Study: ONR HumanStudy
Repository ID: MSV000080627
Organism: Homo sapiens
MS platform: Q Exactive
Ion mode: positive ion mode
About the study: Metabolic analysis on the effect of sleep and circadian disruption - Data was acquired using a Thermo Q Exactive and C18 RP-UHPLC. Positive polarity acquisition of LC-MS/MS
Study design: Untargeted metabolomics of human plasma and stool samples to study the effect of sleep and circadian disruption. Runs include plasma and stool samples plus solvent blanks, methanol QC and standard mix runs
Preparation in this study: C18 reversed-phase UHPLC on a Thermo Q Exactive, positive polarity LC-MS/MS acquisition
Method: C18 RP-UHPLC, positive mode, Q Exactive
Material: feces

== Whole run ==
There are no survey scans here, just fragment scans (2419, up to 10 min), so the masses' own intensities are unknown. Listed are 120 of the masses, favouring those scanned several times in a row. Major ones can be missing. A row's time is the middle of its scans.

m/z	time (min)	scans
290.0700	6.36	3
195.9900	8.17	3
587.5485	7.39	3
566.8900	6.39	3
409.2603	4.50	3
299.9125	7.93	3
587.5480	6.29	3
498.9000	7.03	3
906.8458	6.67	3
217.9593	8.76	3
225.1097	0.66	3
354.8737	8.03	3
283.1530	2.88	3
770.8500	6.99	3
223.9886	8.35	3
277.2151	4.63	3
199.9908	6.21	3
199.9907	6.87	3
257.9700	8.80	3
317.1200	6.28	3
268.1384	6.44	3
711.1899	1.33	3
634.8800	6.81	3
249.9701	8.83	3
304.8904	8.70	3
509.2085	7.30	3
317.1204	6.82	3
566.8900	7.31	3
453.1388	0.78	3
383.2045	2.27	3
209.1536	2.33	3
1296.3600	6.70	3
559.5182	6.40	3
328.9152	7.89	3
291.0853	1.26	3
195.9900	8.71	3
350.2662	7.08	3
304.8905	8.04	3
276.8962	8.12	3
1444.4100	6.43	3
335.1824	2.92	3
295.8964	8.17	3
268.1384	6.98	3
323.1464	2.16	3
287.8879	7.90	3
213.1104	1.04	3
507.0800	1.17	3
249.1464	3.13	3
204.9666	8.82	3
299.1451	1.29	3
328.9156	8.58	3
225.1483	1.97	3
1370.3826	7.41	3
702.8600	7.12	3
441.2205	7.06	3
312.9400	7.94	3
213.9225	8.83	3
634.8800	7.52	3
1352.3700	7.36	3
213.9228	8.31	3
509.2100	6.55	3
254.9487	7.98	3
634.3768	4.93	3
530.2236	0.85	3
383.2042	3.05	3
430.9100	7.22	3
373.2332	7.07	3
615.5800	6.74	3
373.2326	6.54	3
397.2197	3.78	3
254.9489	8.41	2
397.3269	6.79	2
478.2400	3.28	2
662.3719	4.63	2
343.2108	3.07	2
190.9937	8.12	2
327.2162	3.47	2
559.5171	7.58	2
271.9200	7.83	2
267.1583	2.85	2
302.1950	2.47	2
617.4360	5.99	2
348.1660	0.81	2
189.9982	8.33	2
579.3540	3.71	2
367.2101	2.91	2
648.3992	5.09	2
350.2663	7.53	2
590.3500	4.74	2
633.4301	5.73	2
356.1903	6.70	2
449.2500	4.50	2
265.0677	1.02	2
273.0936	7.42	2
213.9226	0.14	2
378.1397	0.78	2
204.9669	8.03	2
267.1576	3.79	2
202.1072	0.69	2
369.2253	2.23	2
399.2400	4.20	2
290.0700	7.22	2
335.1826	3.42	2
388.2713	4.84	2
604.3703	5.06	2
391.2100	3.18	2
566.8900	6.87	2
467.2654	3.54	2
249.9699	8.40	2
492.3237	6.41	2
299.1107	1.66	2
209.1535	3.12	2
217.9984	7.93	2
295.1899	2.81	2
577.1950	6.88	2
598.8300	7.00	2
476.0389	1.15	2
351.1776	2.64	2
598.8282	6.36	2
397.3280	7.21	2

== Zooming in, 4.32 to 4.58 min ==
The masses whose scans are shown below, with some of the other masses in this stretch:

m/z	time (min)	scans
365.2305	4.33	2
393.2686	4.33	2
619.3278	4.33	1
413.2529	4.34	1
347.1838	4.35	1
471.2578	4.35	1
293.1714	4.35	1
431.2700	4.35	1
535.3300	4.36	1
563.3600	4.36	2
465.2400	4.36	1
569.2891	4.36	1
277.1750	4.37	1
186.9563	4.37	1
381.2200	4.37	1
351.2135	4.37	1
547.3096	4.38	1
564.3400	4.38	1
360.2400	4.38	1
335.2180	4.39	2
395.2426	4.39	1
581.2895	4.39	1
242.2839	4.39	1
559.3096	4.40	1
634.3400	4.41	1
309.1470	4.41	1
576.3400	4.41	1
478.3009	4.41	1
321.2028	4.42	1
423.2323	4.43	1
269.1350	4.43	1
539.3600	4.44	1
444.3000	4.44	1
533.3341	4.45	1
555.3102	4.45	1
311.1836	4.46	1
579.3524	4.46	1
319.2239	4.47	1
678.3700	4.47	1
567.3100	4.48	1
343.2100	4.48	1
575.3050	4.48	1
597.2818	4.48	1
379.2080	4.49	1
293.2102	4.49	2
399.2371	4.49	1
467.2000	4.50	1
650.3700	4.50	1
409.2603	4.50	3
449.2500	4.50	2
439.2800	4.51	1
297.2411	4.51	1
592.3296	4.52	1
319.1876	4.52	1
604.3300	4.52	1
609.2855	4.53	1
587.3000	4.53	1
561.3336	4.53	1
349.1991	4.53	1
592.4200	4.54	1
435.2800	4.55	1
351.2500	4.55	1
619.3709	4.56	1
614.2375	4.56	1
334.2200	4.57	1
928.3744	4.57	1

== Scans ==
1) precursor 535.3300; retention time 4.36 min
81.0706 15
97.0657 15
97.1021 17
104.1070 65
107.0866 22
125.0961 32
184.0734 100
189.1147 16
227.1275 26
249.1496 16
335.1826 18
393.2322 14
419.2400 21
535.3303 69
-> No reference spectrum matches. Formula: undetermined. Small ions: 107.0866 C8H11+, 104.1070 C5H14NO+, 97.1021 C7H13+, 97.0657 C6H9O+, 81.0706 C6H9+.

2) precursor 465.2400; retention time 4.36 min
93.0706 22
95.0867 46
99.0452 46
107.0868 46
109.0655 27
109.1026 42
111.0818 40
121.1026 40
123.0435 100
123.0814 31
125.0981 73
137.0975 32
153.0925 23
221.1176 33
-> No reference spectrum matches. Formula: undetermined. Small ions: 109.0655 C7H9O+, 99.0452 C5H7O2+, 93.0706 C7H9+.

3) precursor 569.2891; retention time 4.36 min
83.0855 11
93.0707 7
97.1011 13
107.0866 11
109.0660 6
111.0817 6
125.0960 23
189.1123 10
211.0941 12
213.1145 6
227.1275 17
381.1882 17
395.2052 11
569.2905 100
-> Ion C27H46NaO11+, likely [M+Na]+ of C27H46O11; structure open. Another ion of the same compound would help confirm this.
Peaks: 83.0855 C6H11+; 93.0707 C7H9+; 97.1011 C7H13+; 107.0866 C8H11+; 189.1123 C9H17O4+; 211.0941 C9H16NaO4+; 227.1275 C12H19O4+; 569.2905 C27H46NaO11+ (precursor)

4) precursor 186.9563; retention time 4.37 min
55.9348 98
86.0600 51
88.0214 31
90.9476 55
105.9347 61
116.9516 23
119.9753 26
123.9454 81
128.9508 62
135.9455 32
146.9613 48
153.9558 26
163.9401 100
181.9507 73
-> Reads as inorganic or metal-containing ion.

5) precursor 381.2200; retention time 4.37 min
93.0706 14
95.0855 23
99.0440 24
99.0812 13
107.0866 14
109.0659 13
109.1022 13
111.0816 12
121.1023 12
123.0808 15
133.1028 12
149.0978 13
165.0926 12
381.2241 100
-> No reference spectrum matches. Formula: undetermined. Small ions: 109.1022 C8H13+, 109.0659 C7H9O+, 107.0866 C8H11+, 99.0812 C6H11O+, 95.0855 C7H11+, 93.0706 C7H9+.

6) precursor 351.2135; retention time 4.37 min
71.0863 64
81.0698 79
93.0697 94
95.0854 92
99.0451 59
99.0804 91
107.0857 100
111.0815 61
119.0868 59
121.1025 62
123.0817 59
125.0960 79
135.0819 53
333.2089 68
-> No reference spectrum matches. Formula: undetermined. Small ions: 111.0815 C7H11O+, 107.0857 C8H11+, 99.0451 C5H7O2+, 95.0854 C7H11+, 93.0697 C7H9+, 81.0698 C6H9+, 71.0863 C5H11+.

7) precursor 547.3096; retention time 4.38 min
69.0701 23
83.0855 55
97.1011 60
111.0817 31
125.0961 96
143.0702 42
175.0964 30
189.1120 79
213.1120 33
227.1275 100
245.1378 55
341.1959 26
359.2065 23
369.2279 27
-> Appears at about the same time as scan 3, and the two masses fit one molecule, C27H46O11, as [M+Na]+ there and [M+H]+ here. The ion is then C27H47O11+.
Peaks: 69.0701 C5H9+; 83.0855 C6H11+; 97.1011 C7H13+; 143.0702 C7H11O3+; 175.0964 C8H15O4+; 189.1120 C9H17O4+; 213.1120 C11H17O4+; 227.1275 C12H19O4+; 245.1378 C12H21O5+; 341.1959 C18H29O6+; 359.2065 C18H31O7+; 369.2279 C20H33O6+

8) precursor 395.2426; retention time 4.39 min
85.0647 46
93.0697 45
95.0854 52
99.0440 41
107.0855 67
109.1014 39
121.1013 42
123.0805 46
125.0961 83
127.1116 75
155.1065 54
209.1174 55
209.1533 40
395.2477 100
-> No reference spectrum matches. Candidate ion formulas, none certain: C22H35O6+, score 0.68. The first would be C22H34O6 as [M+H]+. Assuming C22H35O6+: fragments: 209.1533 C13H21O2+, 209.1174 C12H17O3+, 155.1065 C9H15O2+, 127.1116 C8H15O+, 109.1014 C8H13+, 107.0855 C8H11+, 99.0440 C5H7O2+, 95.0854 C7H11+, 93.0697 C7H9+, 85.0647 C5H9O+.

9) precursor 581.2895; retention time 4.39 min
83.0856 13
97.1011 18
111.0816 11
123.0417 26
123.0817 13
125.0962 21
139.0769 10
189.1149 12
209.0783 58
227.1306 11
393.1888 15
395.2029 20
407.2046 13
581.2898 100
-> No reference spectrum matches. Formula: undetermined. Small ions: 111.0816 C7H11O+, 97.1011 C7H13+, 83.0856 C6H11+.

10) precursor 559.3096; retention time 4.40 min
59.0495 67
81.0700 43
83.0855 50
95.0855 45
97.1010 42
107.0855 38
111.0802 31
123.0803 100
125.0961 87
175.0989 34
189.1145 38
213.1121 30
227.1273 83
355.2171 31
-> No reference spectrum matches. Formula: undetermined. Small ions: 107.0855 C8H11+, 97.1010 C7H13+, 95.0855 C7H11+, 83.0855 C6H11+, 81.0700 C6H9+, 59.0495 C3H7O+.

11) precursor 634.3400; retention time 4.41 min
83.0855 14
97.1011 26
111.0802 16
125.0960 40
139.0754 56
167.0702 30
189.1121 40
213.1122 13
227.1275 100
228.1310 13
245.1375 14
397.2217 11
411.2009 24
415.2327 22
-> Tentative composition C30H52NO13+.
Peaks: 83.0855 C6H11+; 97.1011 C7H13+; 111.0802 C7H11O+; 139.0754 C8H11O2+; 167.0702 C9H11O3+; 189.1121 C9H17O4+; 213.1122 C11H17O4+; 227.1275 C12H19O4+; 245.1375 C12H21O5+; 397.2217 C21H33O7+; 411.2009 C21H31O8+; 415.2327 C21H35O8+

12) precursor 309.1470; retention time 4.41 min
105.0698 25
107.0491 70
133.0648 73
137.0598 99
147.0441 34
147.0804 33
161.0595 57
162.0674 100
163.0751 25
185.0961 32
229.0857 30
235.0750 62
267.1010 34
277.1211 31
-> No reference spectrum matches. Candidate ion formulas, none certain: C20H21O3+, score 0.35. Precursor loses CH4O to 277.1211, C3H6 to 267.1010. Small ions: 105.0698 C8H9+.

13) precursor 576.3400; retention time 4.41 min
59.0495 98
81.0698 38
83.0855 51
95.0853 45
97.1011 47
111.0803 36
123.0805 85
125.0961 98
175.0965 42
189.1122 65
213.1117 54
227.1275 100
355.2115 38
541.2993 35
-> Tentative composition C28H50NO11+.
Peaks: 59.0495 C3H7O+; 81.0698 C6H9+; 83.0855 C6H11+; 95.0853 C7H11+; 97.1011 C7H13+; 111.0803 C7H11O+; 175.0965 C8H15O4+; 189.1122 C9H17O4+; 213.1117 C11H17O4+; 227.1275 C12H19O4+; 355.2115 C19H31O6+; 541.2993 C28H45O10+ (loss of H2O + NH3)

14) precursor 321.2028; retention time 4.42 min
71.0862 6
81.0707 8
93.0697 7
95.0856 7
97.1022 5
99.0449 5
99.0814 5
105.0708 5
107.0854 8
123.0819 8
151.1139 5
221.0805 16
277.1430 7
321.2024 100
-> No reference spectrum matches. Formula: undetermined. Small ions: 107.0854 C8H11+, 105.0708 C8H9+, 99.0814 C6H11O+, 99.0449 C5H7O2+, 97.1022 C7H13+, 95.0856 C7H11+, 93.0697 C7H9+, 81.0707 C6H9+, 71.0862 C5H11+.

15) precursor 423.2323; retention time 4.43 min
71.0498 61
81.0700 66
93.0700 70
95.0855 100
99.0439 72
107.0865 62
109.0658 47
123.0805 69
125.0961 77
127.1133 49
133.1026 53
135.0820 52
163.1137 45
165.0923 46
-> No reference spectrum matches. Formula: undetermined. Small ions: 109.0658 C7H9O+, 107.0865 C8H11+, 95.0855 C7H11+, 93.0700 C7H9+, 81.0700 C6H9+, 71.0498 C4H7O+.

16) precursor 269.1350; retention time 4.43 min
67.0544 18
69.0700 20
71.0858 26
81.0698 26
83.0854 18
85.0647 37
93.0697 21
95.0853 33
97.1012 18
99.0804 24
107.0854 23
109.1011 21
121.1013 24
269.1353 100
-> Tentative composition C12H22NaO5+. This spectrum alone may not be enough to confirm it.
Peaks: 67.0544 C5H7+; 69.0700 C5H9+; 71.0858 C5H11+; 81.0698 C6H9+; 83.0854 C6H11+; 85.0647 C5H9O+; 93.0697 C7H9+; 95.0853 C7H11+; 97.1012 C7H13+; 99.0804 C6H11O+; 107.0854 C8H11+; 109.1011 C8H13+; 269.1353 C12H22NaO5+ (precursor)

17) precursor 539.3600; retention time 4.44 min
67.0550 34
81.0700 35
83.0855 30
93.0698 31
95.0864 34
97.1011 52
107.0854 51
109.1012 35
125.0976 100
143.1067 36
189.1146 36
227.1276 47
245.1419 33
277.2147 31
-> Tentative composition C30H51O8+.
Peaks: 67.0550 C5H7+; 81.0700 C6H9+; 83.0855 C6H11+; 93.0698 C7H9+; 95.0864 C7H11+; 97.1011 C7H13+; 107.0854 C8H11+; 109.1012 C8H13+; 143.1067 C8H15O2+; 227.1276 C12H19O4+; 277.2147 C18H29O2+

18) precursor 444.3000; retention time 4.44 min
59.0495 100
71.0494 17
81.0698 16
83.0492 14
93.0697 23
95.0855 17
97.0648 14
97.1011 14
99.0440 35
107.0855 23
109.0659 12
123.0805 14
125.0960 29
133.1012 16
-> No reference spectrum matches. Formula: undetermined. Small ions: 133.1012 C10H13+, 109.0659 C7H9O+, 107.0855 C8H11+, 97.1011 C7H13+, 95.0855 C7H11+, 93.0697 C7H9+, 81.0698 C6H9+, 59.0495 C3H7O+.

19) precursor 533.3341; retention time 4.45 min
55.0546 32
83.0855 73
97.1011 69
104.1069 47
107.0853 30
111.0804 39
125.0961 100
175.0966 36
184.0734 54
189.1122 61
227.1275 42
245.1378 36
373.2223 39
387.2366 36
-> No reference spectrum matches. Candidate ion formulas, none certain: C26H50N2O7P+, score 0.09. Small ions: 107.0853 C8H11+, 104.1069 C5H14NO+, 97.1011 C7H13+, 83.0855 C6H11+, 55.0546 C4H7+.

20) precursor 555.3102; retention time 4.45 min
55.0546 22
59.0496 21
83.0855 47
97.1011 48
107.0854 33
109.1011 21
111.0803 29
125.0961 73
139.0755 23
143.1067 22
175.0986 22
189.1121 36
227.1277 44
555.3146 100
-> Tentative composition C27H48NaO10+.
Peaks: 55.0546 C4H7+; 59.0496 C3H7O+; 83.0855 C6H11+; 97.1011 C7H13+; 107.0854 C8H11+; 109.1011 C8H13+; 111.0803 C7H11O+; 139.0755 C8H11O2+; 143.1067 C8H15O2+; 189.1121 C9H17O4+; 227.1277 C12H19O4+; 555.3146 C27H48NaO10+ (precursor)

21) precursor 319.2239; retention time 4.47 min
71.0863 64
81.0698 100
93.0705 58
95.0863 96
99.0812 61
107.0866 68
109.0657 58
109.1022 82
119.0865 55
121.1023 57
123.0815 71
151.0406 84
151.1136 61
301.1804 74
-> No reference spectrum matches. Formula: undetermined. Small ions: 119.0865 C9H11+, 109.1022 C8H13+, 109.0657 C7H9O+, 107.0866 C8H11+, 99.0812 C6H11O+, 95.0863 C7H11+, 93.0705 C7H9+, 81.0698 C6H9+, 71.0863 C5H11+.

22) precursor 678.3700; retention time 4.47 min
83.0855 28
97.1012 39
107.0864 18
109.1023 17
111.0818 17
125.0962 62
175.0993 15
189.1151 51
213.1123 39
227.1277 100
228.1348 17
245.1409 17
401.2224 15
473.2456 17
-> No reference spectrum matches. Formula: undetermined. Small ions: 109.1023 C8H13+, 107.0864 C8H11+, 97.1012 C7H13+, 83.0855 C6H11+.

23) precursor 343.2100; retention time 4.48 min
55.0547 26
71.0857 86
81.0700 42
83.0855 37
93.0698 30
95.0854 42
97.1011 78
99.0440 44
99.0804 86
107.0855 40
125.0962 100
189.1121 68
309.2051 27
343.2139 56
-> Tentative composition C18H31O6+. This spectrum alone may not be enough to confirm it.
Peaks: 55.0547 C4H7+; 71.0857 C5H11+; 81.0700 C6H9+; 83.0855 C6H11+; 93.0698 C7H9+; 95.0854 C7H11+; 97.1011 C7H13+; 99.0440 C5H7O2+; 99.0804 C6H11O+; 107.0855 C8H11+; 189.1121 C9H17O4+; 343.2139 C18H31O6+ (precursor)

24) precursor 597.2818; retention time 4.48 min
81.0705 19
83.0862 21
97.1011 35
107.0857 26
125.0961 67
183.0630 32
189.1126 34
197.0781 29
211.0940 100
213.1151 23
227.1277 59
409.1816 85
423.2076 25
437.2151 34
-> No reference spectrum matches. Formula: undetermined. Small ions: 107.0857 C8H11+, 97.1011 C7H13+, 83.0862 C6H11+, 81.0705 C6H9+.

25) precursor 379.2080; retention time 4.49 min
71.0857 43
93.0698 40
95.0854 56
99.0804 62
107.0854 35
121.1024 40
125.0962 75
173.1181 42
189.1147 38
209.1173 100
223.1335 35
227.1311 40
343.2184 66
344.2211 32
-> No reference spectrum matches. Formula: undetermined. Small ions: 107.0854 C8H11+, 95.0854 C7H11+, 93.0698 C7H9+, 71.0857 C5H11+.

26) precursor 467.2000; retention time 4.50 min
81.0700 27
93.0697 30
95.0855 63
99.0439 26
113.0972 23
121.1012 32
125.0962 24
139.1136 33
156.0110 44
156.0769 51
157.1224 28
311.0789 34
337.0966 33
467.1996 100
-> Tentative composition C21H31N4O6S+.
Peaks: 81.0700 C6H9+; 93.0697 C7H9+; 95.0855 C7H11+; 99.0439 C5H7O2+; 113.0972 C7H13O+; 156.0110 C6H6NO2S+; 156.0769 C6H10N3O2+; 157.1224 C9H17O2+; 311.0789 C12H15N4O4S+; 337.0966 C14H17N4O4S+; 467.1996 C21H31N4O6S+ (precursor)

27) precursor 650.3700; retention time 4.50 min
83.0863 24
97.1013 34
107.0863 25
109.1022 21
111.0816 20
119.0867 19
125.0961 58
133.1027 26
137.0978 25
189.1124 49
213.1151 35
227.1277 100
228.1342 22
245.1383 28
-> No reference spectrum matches. Formula: undetermined. Small ions: 111.0816 C7H11O+, 109.1022 C8H13+, 107.0863 C8H11+, 97.1013 C7H13+, 83.0863 C6H11+.

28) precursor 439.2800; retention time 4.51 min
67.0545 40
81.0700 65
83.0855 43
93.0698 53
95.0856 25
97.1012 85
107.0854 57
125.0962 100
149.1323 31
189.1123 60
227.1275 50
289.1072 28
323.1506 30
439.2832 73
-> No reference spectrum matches. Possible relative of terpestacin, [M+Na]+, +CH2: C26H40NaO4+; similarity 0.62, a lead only. Candidate ion formulas, none certain: C23H39N2O6+, score 0.19; C21H44O7P+, score 0.10. Small ions: 149.1323 C11H17+, 107.0854 C8H11+, 97.1012 C7H13+, 95.0856 C7H11+, 93.0698 C7H9+, 83.0855 C6H11+, 81.0700 C6H9+, 67.0545 C5H7+.

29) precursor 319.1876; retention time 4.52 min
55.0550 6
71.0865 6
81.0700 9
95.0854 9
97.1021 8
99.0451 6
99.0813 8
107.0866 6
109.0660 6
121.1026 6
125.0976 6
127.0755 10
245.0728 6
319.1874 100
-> Ion C17H28NaO4+, likely [M+Na]+ of C17H28O4; structure open.
Peaks: 55.0550 C4H7+; 71.0865 C5H11+; 81.0700 C6H9+; 95.0854 C7H11+; 97.1021 C7H13+; 99.0451 C5H7O2+; 99.0813 C6H11O+; 107.0866 C8H11+; 127.0755 C7H11O2+; 319.1874 C17H28NaO4+ (precursor)

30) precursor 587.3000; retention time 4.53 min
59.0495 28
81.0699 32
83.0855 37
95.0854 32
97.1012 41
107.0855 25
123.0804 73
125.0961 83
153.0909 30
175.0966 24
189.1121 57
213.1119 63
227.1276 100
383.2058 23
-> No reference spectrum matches. Candidate ion formulas, none certain: C36H43O7+, score 0.18; C29H48O10P+, score 0.12. Small ions: 107.0855 C8H11+, 97.1012 C7H13+, 95.0854 C7H11+, 83.0855 C6H11+, 81.0699 C6H9+, 59.0495 C3H7O+.

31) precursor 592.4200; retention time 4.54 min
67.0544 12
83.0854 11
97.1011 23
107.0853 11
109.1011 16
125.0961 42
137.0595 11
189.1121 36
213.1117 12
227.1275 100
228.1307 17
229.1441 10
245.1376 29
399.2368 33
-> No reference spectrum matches. Candidate ion formulas, none certain: C34H58NO7+, score 0.62. Assuming C34H58NO7+: assigned product ions: 399.2368 C21H35O7+, 245.1376 C12H21O5+, 229.1441 C12H21O4+, 227.1275 C12H19O4+, 213.1117 C11H17O4+, 189.1121 C9H17O4+, 137.0595 C8H9O2+, 109.1011 C8H13+, 107.0853 C8H11+, 97.1011 C7H13+, 83.0854 C6H11+, 67.0544 C5H7+.

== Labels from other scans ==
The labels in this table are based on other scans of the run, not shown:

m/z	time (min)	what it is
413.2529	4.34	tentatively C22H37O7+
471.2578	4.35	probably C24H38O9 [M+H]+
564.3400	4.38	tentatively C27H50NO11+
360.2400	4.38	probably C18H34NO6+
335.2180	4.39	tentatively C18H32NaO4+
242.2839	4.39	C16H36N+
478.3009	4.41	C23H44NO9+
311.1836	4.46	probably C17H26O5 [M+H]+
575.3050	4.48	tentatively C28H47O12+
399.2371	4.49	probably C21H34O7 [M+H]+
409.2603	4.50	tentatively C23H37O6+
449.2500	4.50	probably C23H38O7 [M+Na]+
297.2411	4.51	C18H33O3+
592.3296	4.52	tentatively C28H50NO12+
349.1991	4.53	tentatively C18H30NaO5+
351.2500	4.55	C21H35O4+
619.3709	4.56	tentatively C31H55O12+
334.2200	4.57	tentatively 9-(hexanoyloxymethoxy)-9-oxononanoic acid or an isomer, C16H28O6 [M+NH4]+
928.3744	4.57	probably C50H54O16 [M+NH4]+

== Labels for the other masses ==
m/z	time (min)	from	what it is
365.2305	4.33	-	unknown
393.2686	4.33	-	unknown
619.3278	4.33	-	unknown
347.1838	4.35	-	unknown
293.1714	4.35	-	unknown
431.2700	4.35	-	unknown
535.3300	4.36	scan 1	unknown
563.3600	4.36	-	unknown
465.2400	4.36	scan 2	unknown
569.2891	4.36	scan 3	probably C27H46O11 [M+Na]+
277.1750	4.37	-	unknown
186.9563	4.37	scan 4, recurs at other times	probably an inorganic or metal-containing ion (perhaps background, or a peak's tail)
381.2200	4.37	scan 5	unknown
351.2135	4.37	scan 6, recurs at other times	unknown (perhaps background, or a peak's tail)
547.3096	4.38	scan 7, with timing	probably [M+H]+ of the molecule that gives 569.2891 (C27H46O11)
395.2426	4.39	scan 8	unknown
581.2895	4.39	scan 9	unknown
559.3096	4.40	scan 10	unknown
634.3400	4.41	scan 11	tentatively C30H52NO13+
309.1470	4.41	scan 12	unknown
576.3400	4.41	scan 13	tentatively C28H50NO11+
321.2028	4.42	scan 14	unknown
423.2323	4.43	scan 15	unknown
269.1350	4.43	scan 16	tentatively C12H22NaO5+
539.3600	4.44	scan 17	tentatively C30H51O8+
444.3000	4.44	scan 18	unknown
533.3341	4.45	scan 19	unknown
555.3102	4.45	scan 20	tentatively C27H48NaO10+
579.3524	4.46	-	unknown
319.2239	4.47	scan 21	unknown
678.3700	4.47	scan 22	unknown
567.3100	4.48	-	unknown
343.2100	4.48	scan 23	tentatively C18H31O6+
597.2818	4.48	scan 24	unknown
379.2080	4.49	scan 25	unknown
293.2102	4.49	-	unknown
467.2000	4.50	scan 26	tentatively C21H31N4O6S+
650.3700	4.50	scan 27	unknown
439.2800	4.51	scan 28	unknown
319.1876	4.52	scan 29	probably C17H28O4 [M+Na]+
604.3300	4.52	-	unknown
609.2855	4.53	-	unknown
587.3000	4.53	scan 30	unknown
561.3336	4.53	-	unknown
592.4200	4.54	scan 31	unknown
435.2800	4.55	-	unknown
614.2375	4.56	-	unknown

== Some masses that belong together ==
- At 4.36 min, 2 masses probably come from one molecule, C27H46O11: 569.2891 [M+Na]+ and 547.3096 [M+H]+.